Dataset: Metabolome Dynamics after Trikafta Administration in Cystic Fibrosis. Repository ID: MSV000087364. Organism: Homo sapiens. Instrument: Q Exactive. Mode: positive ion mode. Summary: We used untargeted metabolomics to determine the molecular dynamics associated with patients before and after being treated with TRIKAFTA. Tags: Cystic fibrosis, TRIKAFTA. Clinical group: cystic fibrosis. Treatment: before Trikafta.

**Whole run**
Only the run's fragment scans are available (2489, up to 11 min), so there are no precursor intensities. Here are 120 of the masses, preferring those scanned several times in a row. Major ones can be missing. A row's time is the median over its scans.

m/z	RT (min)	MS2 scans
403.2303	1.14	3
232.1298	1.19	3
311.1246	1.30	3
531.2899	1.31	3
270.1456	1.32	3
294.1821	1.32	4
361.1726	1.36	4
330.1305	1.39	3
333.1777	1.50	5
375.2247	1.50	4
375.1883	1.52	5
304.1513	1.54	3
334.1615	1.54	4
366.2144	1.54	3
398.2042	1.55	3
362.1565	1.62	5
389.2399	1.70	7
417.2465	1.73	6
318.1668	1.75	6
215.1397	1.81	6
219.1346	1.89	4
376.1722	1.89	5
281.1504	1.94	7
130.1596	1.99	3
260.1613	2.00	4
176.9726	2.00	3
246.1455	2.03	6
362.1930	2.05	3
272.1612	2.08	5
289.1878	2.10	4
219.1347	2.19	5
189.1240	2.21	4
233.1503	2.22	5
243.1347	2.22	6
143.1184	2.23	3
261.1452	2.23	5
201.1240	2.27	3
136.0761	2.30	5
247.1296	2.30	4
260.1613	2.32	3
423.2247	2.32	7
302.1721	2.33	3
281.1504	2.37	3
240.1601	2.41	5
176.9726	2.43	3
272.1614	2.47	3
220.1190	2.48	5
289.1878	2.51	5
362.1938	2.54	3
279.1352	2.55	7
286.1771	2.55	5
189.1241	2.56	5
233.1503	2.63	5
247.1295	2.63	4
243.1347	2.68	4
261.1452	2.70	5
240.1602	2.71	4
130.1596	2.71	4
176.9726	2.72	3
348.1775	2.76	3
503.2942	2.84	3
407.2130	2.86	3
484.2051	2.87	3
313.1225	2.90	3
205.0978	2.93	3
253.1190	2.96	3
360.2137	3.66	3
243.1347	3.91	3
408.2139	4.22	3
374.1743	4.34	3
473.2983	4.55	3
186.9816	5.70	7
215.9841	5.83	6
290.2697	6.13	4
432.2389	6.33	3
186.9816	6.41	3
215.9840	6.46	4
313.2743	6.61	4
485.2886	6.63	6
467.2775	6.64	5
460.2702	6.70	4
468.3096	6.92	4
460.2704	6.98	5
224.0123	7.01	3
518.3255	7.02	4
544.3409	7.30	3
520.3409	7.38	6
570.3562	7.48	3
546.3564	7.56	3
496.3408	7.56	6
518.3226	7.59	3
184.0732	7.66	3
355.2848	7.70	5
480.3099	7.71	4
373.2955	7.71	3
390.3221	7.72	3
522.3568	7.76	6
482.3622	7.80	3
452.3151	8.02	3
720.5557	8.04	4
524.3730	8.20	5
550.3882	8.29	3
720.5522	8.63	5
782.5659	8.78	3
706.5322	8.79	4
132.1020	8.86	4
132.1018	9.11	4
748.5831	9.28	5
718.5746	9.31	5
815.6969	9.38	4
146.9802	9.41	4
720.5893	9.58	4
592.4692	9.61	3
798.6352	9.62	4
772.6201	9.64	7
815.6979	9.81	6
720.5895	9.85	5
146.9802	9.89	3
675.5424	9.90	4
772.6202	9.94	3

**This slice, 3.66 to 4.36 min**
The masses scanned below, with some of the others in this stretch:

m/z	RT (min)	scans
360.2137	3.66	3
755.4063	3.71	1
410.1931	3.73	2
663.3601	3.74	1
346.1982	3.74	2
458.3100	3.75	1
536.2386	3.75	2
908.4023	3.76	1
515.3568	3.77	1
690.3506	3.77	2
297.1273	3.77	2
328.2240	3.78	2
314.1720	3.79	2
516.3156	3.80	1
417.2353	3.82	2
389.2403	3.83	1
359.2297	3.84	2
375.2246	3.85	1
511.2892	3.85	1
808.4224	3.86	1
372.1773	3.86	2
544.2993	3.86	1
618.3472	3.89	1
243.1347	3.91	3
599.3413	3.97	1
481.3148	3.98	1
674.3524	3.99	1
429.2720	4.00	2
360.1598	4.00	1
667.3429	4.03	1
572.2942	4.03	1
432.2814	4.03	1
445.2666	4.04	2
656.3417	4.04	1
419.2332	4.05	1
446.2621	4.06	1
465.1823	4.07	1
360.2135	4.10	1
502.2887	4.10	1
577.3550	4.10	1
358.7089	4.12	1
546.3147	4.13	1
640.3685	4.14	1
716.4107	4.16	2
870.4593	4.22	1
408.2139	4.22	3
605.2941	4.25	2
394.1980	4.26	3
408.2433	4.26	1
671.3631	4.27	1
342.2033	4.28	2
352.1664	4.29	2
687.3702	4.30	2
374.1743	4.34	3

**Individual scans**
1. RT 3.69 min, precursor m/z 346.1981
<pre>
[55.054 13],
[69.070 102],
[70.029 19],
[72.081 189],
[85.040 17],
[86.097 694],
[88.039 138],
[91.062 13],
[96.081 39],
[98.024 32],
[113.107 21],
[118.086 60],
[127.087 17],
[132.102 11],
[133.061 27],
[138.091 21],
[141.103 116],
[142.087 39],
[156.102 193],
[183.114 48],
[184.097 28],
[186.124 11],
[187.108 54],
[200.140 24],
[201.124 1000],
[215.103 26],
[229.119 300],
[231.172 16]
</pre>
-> Tentatively Asp-Leu-Val, CC(C)CC(NC(=O)C(N)CC(=O)O)C(=O)NC(C(=O)O)C(C)C or a related isomer (C15H27N3O6, [M+H]+). (p = 0.52).
Structure candidates for C15H27N3O6 [M+H]+, most likely first:
0.08 Asp-Leu-Val, CC(C)CC(NC(=O)C(N)CC(=O)O)C(=O)NC(C(=O)O)C(C)C
0.07 Asp-Ile-Val, CCC(C)C(NC(=O)C(N)CC(=O)O)C(=O)NC(C(=O)O)C(C)C
0.85 not listed
Assigned peaks:
229.119 C10H17N2O4+
201.124 C9H17N2O3+
187.108 C8H15N2O3+
183.114 C9H15N2O2+
156.102 C8H14NO2+
141.103 C7H13N2O+
118.086 C5H12NO2+
88.039 C3H6NO2+
86.097 C5H12N+
72.081 C4H10N+
69.070 C5H9+

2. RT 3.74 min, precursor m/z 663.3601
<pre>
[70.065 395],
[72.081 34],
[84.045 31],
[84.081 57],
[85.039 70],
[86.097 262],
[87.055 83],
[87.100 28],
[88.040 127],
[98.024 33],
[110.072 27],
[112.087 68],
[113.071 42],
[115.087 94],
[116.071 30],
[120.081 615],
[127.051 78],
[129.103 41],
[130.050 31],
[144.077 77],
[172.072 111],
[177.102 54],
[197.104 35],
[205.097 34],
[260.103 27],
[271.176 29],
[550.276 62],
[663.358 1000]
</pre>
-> By mass alone: 172.072 C6H10N3O3+, 130.050 C5H8NO3+, 129.103 C6H13N2O+, 127.051 C5H7N2O2+, 120.081 C8H10N+, 115.087 C5H11N2O+, 113.071 C5H9N2O+, 112.087 C5H10N3+, 98.024 C4H4NO2+, 88.040 C3H6NO2+, 87.055 C3H7N2O+, 86.097 C5H12N+, 85.039 C3H5N2O+, 84.081 C5H10N+, 84.045 C4H6NO+, 72.081 C4H10N+, 70.065 C4H8N+.

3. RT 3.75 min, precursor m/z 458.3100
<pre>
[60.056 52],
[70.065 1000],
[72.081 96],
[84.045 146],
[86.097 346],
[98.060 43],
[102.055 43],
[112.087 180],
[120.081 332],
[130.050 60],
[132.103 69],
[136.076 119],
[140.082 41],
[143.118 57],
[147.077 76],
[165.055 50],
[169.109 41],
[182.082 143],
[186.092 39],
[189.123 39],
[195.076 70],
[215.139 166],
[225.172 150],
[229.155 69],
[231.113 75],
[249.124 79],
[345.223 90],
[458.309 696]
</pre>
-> Ion C20H40N7O5+, likely [M+H]+ of C20H39N7O5; structure open. (p = 0.86).
Assigned peaks:
458.309 precursor
249.124 C13H17N2O3+
231.113 C13H15N2O2+
229.155 C11H21N2O3+
225.172 C11H21N4O+
215.139 C10H19N2O3+
195.076 C9H11N2O3+
182.082 C9H12NO3+
169.109 C7H13N4O+
165.055 C9H9O3+
147.077 C5H11N2O3+
143.118 C7H15N2O+
140.082 C6H10N3O+
136.076 C8H10NO+
132.103 C6H14NO2+
130.050 C5H8NO3+
120.081 C8H10N+
112.087 C5H10N3+
102.055 C4H8NO2+
98.060 C5H8NO+
86.097 C5H12N+
84.045 C4H6NO+
72.081 C4H10N+
70.065 C4H8N+

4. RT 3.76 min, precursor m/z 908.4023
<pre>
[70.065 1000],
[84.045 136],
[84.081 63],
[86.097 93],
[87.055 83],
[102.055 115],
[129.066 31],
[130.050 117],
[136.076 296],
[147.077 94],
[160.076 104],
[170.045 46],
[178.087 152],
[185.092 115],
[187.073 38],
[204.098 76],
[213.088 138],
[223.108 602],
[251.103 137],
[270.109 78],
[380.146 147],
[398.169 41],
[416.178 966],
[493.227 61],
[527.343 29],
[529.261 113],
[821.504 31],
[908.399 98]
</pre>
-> By mass alone: 147.077 C5H11N2O3+, 136.076 C8H10NO+, 130.050 C5H8NO3+, 102.055 C4H8NO2+, 87.055 C3H7N2O+, 86.097 C5H12N+, 84.081 C5H10N+, 84.045 C4H6NO+, 70.065 C4H8N+.

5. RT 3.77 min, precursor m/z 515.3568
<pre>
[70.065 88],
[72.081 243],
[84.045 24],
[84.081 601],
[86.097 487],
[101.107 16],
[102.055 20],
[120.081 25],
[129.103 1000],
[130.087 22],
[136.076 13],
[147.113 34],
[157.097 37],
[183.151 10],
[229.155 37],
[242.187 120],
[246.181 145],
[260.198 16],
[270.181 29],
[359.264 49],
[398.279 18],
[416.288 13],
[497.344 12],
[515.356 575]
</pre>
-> Ion C24H47N6O6+, likely [M+H]+ of C24H46N6O6; structure open. (p = 0.78). Class: Polypeptides.
Assigned peaks:
515.356 precursor
359.264 C17H35N4O4+
246.181 C11H24N3O3+
242.187 C12H24N3O2+
129.103 C6H13N2O+
86.097 C5H12N+
84.081 C5H10N+
72.081 C4H10N+
70.065 C4H8N+

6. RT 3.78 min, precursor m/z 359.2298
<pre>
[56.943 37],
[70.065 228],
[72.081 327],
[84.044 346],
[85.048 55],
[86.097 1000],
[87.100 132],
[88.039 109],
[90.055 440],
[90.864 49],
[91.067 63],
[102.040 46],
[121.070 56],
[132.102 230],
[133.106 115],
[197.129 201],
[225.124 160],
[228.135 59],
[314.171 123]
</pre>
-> Ion formula probably C16H31N4O5+. (p = 0.53).
Assigned peaks:
314.171 C14H24N3O5+
228.135 C10H18N3O3+
225.124 C11H17N2O3+
197.129 C10H17N2O2+
132.102 C6H14NO2+
90.055 C3H8NO2+
88.039 C3H6NO2+
86.097 C5H12N+
84.044 C4H6NO+
72.081 C4H10N+
70.065 C4H8N+

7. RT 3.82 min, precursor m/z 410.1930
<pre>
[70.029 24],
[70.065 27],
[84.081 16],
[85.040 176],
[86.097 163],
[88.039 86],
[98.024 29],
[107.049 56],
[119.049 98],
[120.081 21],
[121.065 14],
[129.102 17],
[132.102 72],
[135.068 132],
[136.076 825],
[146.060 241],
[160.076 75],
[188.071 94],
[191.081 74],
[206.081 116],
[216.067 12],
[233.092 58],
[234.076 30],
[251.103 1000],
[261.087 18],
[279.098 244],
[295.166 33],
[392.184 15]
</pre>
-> Ion C19H28N3O7+, likely [M+H]+ of C19H27N3O7; structure open. (p = 1.00).
Structure candidates for C19H27N3O7 [M+H]+, most likely first:
0.27 Asp-Tyr-Leu, CC(C)CC(NC(=O)C(Cc1ccc(O)cc1)NC(=O)C(N)CC(=O)O)C(=O)O
0.17 Asp-Tyr-Ile, CCC(C)C(NC(=O)C(Cc1ccc(O)cc1)NC(=O)C(N)CC(=O)O)C(=O)O
0.56 not listed
Assigned peaks:
279.098 C13H15N2O5+
251.103 C12H15N2O4+
233.092 C12H13N2O3+
206.081 C11H12NO3+
191.081 C10H11N2O2+
188.071 C11H10NO2+
160.076 C10H10NO+
146.060 C9H8NO+
136.076 C8H10NO+
135.068 C8H9NO+•
132.102 C6H14NO2+
119.049 C8H7O+
107.049 C7H7O+
88.039 C3H6NO2+
86.097 C5H12N+
85.040 C3H5N2O+

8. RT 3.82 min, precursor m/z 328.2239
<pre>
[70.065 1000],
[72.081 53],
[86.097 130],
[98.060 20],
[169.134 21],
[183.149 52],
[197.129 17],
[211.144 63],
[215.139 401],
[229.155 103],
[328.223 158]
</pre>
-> Ion C16H30N3O4+, likely [M+H]+ of C16H29N3O4; structure open. (p = 0.99).
Structure candidates for C16H29N3O4 [M+H]+, most likely first:
0.28 Ile-Pro-Val, CCC(C)C(N)C(=O)N1CCCC1C(=O)NC(C(=O)O)C(C)C
0.10 Leu-Pro-Val, CC(C)CC(N)C(=O)N1CCCC1C(=O)NC(C(=O)O)C(C)C
0.03 CCC(C)C(NC(=O)C1CCCN1C(=O)C(N)C(C)C)C(=O)O
0.59 not listed
Assigned peaks:
328.223 precursor
229.155 C11H21N2O3+
215.139 C10H19N2O3+
211.144 C11H19N2O2+
183.149 C10H19N2O+
86.097 C5H12N+
72.081 C4H10N+
70.065 C4H8N+

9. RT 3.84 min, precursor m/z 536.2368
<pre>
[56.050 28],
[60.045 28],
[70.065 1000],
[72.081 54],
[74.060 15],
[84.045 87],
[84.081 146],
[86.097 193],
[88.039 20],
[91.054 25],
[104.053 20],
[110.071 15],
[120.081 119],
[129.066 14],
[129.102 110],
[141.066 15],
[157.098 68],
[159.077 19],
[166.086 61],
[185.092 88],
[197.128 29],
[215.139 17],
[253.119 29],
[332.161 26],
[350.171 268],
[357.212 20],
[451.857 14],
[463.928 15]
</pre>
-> Ion C21H38N5O9S+, likely [M+H]+ of C21H37N5O9S; structure open. This scan alone may not settle the call. (p = 0.86).
Structure candidates for C21H37N5O9S [M+H]+, most likely first:
0.12 CSCCC(NC(=O)C(C)NC(=O)C(N)C(C)O)C(=O)NC(CC(=O)O)C(=O)NC(C(=O)O)C(C)C (in silico)
0.88 not listed
Assigned peaks:
350.171 C17H24N3O5+
185.092 C8H13N2O3+
166.086 C9H12NO2+
157.098 C7H13N2O2+
129.102 C6H13N2O+
120.081 C8H10N+
86.097 C5H12N+
84.081 C5H10N+
84.045 C4H6NO+
72.081 C4H10N+
70.065 C4H8N+

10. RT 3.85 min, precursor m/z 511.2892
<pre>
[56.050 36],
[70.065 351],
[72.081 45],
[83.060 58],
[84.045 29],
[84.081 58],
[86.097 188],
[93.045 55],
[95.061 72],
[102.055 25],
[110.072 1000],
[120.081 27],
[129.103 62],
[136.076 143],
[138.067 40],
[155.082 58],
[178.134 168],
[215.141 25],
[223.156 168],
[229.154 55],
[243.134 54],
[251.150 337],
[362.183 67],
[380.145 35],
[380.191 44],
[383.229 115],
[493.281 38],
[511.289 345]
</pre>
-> Ion formula probably C23H39N6O7+. This scan alone may not settle the call. (p = 0.70).
Assigned peaks:
511.289 precursor
383.229 C18H31N4O5+
362.183 C17H24N5O4+
243.134 C11H19N2O4+
229.154 C11H21N2O3+
178.134 C10H16N3+
155.082 C7H11N2O2+
136.076 C8H10NO+
129.103 C6H13N2O+
110.072 C5H8N3+
95.061 C5H7N2+
93.045 C5H5N2+
86.097 C5H12N+
84.081 C5H10N+
83.060 C4H7N2+
72.081 C4H10N+
70.065 C4H8N+

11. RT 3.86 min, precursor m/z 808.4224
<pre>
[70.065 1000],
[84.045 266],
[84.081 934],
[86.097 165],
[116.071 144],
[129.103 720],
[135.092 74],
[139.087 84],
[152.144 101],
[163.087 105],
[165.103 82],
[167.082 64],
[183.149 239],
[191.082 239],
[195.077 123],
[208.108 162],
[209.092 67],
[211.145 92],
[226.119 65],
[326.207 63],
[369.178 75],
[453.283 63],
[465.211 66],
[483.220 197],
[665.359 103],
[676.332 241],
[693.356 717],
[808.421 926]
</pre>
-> By mass alone: 167.082 C8H11N2O2+, 165.103 C9H13N2O+, 152.144 C10H18N+, 139.087 C7H11N2O+, 135.092 C8H11N2+, 129.103 C6H13N2O+, 116.071 C5H10NO2+, 86.097 C5H12N+, 84.081 C5H10N+, 84.045 C4H6NO+, 70.065 C4H8N+.

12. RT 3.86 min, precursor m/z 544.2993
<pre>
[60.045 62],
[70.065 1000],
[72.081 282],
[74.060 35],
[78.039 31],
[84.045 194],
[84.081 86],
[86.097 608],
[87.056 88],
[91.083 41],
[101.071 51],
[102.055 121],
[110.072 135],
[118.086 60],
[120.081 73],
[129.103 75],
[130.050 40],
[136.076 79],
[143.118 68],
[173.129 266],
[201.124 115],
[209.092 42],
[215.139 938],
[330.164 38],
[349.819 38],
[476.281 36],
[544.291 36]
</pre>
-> Ion formula probably C24H42N5O9+. (p = 0.78).
Assigned peaks:
215.139 C10H19N2O3+
209.092 C10H13N2O3+
201.124 C9H17N2O3+
173.129 C8H17N2O2+
143.118 C7H15N2O+
136.076 C8H10NO+
129.103 C6H13N2O+
120.081 C8H10N+
118.086 C5H12NO2+
110.072 C5H8N3+
102.055 C4H8NO2+
101.071 C4H9N2O+
87.056 C3H7N2O+
86.097 C5H12N+
84.081 C5H10N+
84.045 C4H6NO+
72.081 C4H10N+
70.065 C4H8N+
60.045 C2H6NO+

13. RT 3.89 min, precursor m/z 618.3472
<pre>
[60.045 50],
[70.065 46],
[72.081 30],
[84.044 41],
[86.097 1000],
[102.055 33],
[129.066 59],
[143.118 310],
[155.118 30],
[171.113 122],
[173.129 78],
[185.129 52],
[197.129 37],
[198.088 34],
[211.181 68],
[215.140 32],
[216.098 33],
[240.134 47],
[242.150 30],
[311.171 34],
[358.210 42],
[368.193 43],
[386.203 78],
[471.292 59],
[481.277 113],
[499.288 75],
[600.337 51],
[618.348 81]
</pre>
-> Ion C26H48N7O10+, likely [M+H]+ of C26H47N7O10; structure open. (p = 0.86).
Assigned peaks:
618.348 precursor
600.337 C26H46N7O9+
499.288 C22H39N6O7+
358.210 C15H28N5O5+
240.134 C11H18N3O3+
211.181 C12H23N2O+
185.129 C9H17N2O2+
173.129 C8H17N2O2+
171.113 C8H15N2O2+
143.118 C7H15N2O+
129.066 C5H9N2O2+
86.097 C5H12N+
84.044 C4H6NO+
70.065 C4H8N+
60.045 C2H6NO+

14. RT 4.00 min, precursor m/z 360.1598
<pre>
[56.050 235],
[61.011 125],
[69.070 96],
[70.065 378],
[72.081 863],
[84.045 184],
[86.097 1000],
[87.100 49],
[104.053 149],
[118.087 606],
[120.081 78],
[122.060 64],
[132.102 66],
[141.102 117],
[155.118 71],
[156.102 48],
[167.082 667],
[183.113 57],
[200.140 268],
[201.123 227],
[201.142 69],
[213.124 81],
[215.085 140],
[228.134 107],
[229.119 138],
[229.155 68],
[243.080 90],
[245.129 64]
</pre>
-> Ion C15H26N3O5S+, likely [M+H]+ of C15H25N3O5S; structure open. (p = 0.71).
Assigned peaks:
245.129 C14H17N2O2+
243.080 C10H15N2O3S+
229.155 C11H21N2O3+
229.119 C10H17N2O4+
228.134 C10H18N3O3+
215.085 C9H15N2O2S+
213.124 C10H17N2O3+
201.123 C9H17N2O3+
200.140 C9H18N3O2+
183.113 C9H15N2O2+
167.082 C8H11N2O2+
156.102 C8H14NO2+
155.118 C8H15N2O+
141.102 C7H13N2O+
132.102 C6H14NO2+
122.060 C7H8NO+
120.081 C8H10N+
118.087 C5H12NO2+
104.053 C4H10NS+
86.097 C5H12N+
84.045 C4H6NO+
72.081 C4H10N+
70.065 C4H8N+
69.070 C5H9+
61.011 C2H5S+
56.050 C3H6N+

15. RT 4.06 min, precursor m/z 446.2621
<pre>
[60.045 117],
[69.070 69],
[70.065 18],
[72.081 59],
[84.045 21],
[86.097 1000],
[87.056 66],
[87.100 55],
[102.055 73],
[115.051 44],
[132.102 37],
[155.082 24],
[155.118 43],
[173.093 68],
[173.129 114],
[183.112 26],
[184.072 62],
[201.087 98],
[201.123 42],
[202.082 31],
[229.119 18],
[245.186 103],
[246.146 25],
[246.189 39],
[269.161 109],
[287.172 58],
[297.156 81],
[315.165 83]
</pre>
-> Ion C19H36N5O7+, likely [M+H]+ of C19H35N5O7; structure open. (p = 0.90).
Assigned peaks:
297.156 C13H21N4O4+
287.172 C12H23N4O4+
245.186 C12H25N2O3+
201.123 C9H17N2O3+
201.087 C8H13N2O4+
173.129 C8H17N2O2+
173.093 C7H13N2O3+
155.118 C8H15N2O+
115.051 C4H7N2O2+
102.055 C4H8NO2+
87.056 C3H7N2O+
86.097 C5H12N+
72.081 C4H10N+
69.070 C5H9+
60.045 C2H6NO+

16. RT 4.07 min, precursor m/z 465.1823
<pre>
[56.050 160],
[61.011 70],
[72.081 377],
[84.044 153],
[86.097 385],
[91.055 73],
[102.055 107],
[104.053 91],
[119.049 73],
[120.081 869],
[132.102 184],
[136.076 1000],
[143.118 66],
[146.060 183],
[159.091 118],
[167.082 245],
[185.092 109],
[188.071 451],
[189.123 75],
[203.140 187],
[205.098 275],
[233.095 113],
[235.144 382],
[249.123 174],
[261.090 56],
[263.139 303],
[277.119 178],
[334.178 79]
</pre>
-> By mass alone: 167.082 C8H11N2O2+, 143.118 C7H15N2O+, 136.076 C8H10NO+, 132.102 C6H14NO2+, 120.081 C8H10N+, 102.055 C4H8NO2+, 91.055 C7H7+, 86.097 C5H12N+, 84.044 C4H6NO+, 72.081 C4H10N+, 56.050 C3H6N+. Candidate ion formulas, none certain: C29H25N2O4+, score 0.49.

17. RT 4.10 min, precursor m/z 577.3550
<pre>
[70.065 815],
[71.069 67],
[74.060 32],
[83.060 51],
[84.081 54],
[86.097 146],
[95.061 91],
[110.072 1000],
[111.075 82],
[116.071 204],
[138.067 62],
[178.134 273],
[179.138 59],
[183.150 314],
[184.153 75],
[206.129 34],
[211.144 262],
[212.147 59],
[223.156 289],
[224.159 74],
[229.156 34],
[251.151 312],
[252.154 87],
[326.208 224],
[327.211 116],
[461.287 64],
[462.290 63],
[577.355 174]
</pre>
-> By mass alone: 138.067 C6H8N3O+, 116.071 C5H10NO2+, 110.072 C5H8N3+, 95.061 C5H7N2+, 86.097 C5H12N+, 84.081 C5H10N+, 83.060 C4H7N2+, 70.065 C4H8N+.

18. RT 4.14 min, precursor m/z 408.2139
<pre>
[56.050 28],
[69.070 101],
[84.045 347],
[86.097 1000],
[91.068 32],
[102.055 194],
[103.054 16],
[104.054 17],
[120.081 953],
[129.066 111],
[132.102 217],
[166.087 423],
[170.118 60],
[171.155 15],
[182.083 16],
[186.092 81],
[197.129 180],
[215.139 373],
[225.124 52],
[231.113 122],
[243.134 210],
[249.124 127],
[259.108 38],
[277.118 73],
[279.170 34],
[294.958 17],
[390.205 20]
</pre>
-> Tentatively Glu-Ile-Phe, CCC(C)C(NC(=O)C(N)CCC(=O)O)C(=O)NC(Cc1ccccc1)C(=O)O or a related isomer (C20H29N3O6, [M+H]+). (p = 0.53).
Assigned peaks:
277.118 C14H17N2O4+
249.124 C13H17N2O3+
243.134 C11H19N2O4+
231.113 C13H15N2O2+
225.124 C11H17N2O3+
215.139 C10H19N2O3+
197.129 C10H17N2O2+
186.092 C12H12NO+
170.118 C9H16NO2+
166.087 C9H12NO2+
132.102 C6H14NO2+
129.066 C5H9N2O2+
120.081 C8H10N+
102.055 C4H8NO2+
86.097 C5H12N+
84.045 C4H6NO+
69.070 C5H9+

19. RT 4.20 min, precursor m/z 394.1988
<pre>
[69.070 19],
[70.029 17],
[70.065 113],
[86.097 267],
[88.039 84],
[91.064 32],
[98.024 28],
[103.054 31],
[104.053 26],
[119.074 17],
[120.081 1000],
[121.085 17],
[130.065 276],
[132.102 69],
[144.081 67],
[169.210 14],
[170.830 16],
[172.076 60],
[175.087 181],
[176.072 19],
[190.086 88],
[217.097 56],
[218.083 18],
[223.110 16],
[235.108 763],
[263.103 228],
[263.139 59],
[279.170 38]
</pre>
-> Ion C19H28N3O6+, likely [M+H]+ of C19H27N3O6; structure open. (p = 0.99).
Assigned peaks:
263.139 C14H19N2O3+
263.103 C13H15N2O4+
235.108 C12H15N2O3+
217.097 C12H13N2O2+
190.086 C11H12NO2+
175.087 C10H11N2O+
172.076 C11H10NO+
144.081 C10H10N+
132.102 C6H14NO2+
130.065 C9H8N+
120.081 C8H10N+
88.039 C3H6NO2+
86.097 C5H12N+
70.065 C4H8N+

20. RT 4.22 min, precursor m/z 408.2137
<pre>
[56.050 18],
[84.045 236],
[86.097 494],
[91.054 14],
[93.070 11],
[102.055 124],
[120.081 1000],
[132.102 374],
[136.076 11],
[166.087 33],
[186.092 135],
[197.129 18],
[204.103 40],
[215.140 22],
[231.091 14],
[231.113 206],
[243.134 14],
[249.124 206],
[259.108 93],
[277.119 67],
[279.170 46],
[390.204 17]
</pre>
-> Ion C20H30N3O6+, likely [M+H]+ of C20H29N3O6; structure open. (p = 0.98).
Structure candidates for C20H29N3O6 [M+H]+, most likely first:
0.10 Glu-Phe-Ile, CCC(C)C(NC(=O)C(Cc1ccccc1)NC(=O)C(N)CCC(=O)O)C(=O)O
0.07 Glu-Ile-Phe, CCC(C)C(NC(=O)C(N)CCC(=O)O)C(=O)NC(Cc1ccccc1)C(=O)O
0.83 not listed
Assigned peaks:
279.170 C15H23N2O3+
277.119 C14H17N2O4+
259.108 C14H15N2O3+
249.124 C13H17N2O3+
231.113 C13H15N2O2+
204.103 C12H14NO2+
186.092 C12H12NO+
132.102 C6H14NO2+
120.081 C8H10N+
102.055 C4H8NO2+
86.097 C5H12N+
84.045 C4H6NO+

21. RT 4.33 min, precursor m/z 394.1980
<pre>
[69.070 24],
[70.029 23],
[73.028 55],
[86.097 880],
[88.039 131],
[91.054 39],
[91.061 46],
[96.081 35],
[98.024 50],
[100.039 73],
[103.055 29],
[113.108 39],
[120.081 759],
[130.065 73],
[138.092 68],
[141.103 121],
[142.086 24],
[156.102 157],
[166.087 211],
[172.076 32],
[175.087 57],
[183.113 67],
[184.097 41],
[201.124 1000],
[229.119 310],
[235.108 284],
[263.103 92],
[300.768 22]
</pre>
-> Tentatively Asp-Ile-Phe, CCC(C)C(NC(=O)C(N)CC(=O)O)C(=O)NC(Cc1ccccc1)C(=O)O or a related isomer (C19H27N3O6, [M+H]+). (p = 0.50).
Assigned peaks:
263.103 C13H15N2O4+
235.108 C12H15N2O3+
229.119 C10H17N2O4+
201.124 C9H17N2O3+
184.097 C9H14NO3+
183.113 C9H15N2O2+
175.087 C10H11N2O+
166.087 C9H12NO2+
156.102 C8H14NO2+
141.103 C7H13N2O+
138.092 C8H12NO+
130.065 C9H8N+
120.081 C8H10N+
100.039 C4H6NO2+
98.024 C4H4NO2+
88.039 C3H6NO2+
86.097 C5H12N+
73.028 C3H5O2+

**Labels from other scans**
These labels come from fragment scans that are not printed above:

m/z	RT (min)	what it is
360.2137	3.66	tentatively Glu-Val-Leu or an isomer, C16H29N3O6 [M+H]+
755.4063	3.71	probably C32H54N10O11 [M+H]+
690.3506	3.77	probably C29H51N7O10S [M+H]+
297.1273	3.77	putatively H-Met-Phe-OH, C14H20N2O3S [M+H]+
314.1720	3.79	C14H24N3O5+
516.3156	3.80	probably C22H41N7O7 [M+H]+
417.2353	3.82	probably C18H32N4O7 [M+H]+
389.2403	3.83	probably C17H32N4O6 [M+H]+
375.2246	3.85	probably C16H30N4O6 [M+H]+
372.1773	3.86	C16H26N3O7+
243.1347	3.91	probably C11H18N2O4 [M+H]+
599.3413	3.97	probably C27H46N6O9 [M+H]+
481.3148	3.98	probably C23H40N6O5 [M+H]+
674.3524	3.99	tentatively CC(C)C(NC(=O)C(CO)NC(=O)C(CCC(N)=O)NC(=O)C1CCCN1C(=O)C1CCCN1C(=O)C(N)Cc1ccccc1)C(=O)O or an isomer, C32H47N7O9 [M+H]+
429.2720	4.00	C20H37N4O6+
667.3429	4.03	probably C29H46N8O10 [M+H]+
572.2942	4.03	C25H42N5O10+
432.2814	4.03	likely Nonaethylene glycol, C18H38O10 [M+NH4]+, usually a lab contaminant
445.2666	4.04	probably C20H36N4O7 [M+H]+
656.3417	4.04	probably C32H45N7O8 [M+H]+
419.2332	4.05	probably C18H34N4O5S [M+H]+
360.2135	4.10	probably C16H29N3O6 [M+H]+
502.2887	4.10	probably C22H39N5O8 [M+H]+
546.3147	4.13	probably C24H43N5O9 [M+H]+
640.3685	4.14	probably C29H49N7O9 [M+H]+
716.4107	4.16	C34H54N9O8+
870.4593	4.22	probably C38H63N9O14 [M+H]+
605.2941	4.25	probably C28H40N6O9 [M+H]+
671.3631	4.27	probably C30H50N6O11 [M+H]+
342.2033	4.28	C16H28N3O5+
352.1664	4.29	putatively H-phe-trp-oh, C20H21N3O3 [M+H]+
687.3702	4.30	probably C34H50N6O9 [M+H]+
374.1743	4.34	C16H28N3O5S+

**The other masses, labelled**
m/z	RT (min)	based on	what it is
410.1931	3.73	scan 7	probably C19H27N3O7 [M+H]+
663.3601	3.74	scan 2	unknown
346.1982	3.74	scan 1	tentatively Asp-Leu-Val or an isomer, C15H27N3O6 [M+H]+
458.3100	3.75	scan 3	probably C20H39N7O5 [M+H]+
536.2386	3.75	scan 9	probably C21H37N5O9S [M+H]+
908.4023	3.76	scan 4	unknown
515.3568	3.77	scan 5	probably C24H46N6O6 [M+H]+
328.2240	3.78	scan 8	probably C16H29N3O4 [M+H]+
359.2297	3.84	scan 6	tentatively C16H31N4O5+
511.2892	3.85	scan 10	tentatively C23H39N6O7+
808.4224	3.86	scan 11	unknown
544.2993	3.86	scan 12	tentatively C24H42N5O9+
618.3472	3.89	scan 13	probably C26H47N7O10 [M+H]+
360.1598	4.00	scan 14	probably C15H25N3O5S [M+H]+
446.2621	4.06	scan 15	probably C19H35N5O7 [M+H]+
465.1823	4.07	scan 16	unknown
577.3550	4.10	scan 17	unknown
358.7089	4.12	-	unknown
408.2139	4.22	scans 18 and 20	tentatively Glu-Ile-Phe or an isomer, C20H29N3O6 [M+H]+
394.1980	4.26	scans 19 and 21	tentatively Asp-Ile-Phe or an isomer, C19H27N3O6 [M+H]+
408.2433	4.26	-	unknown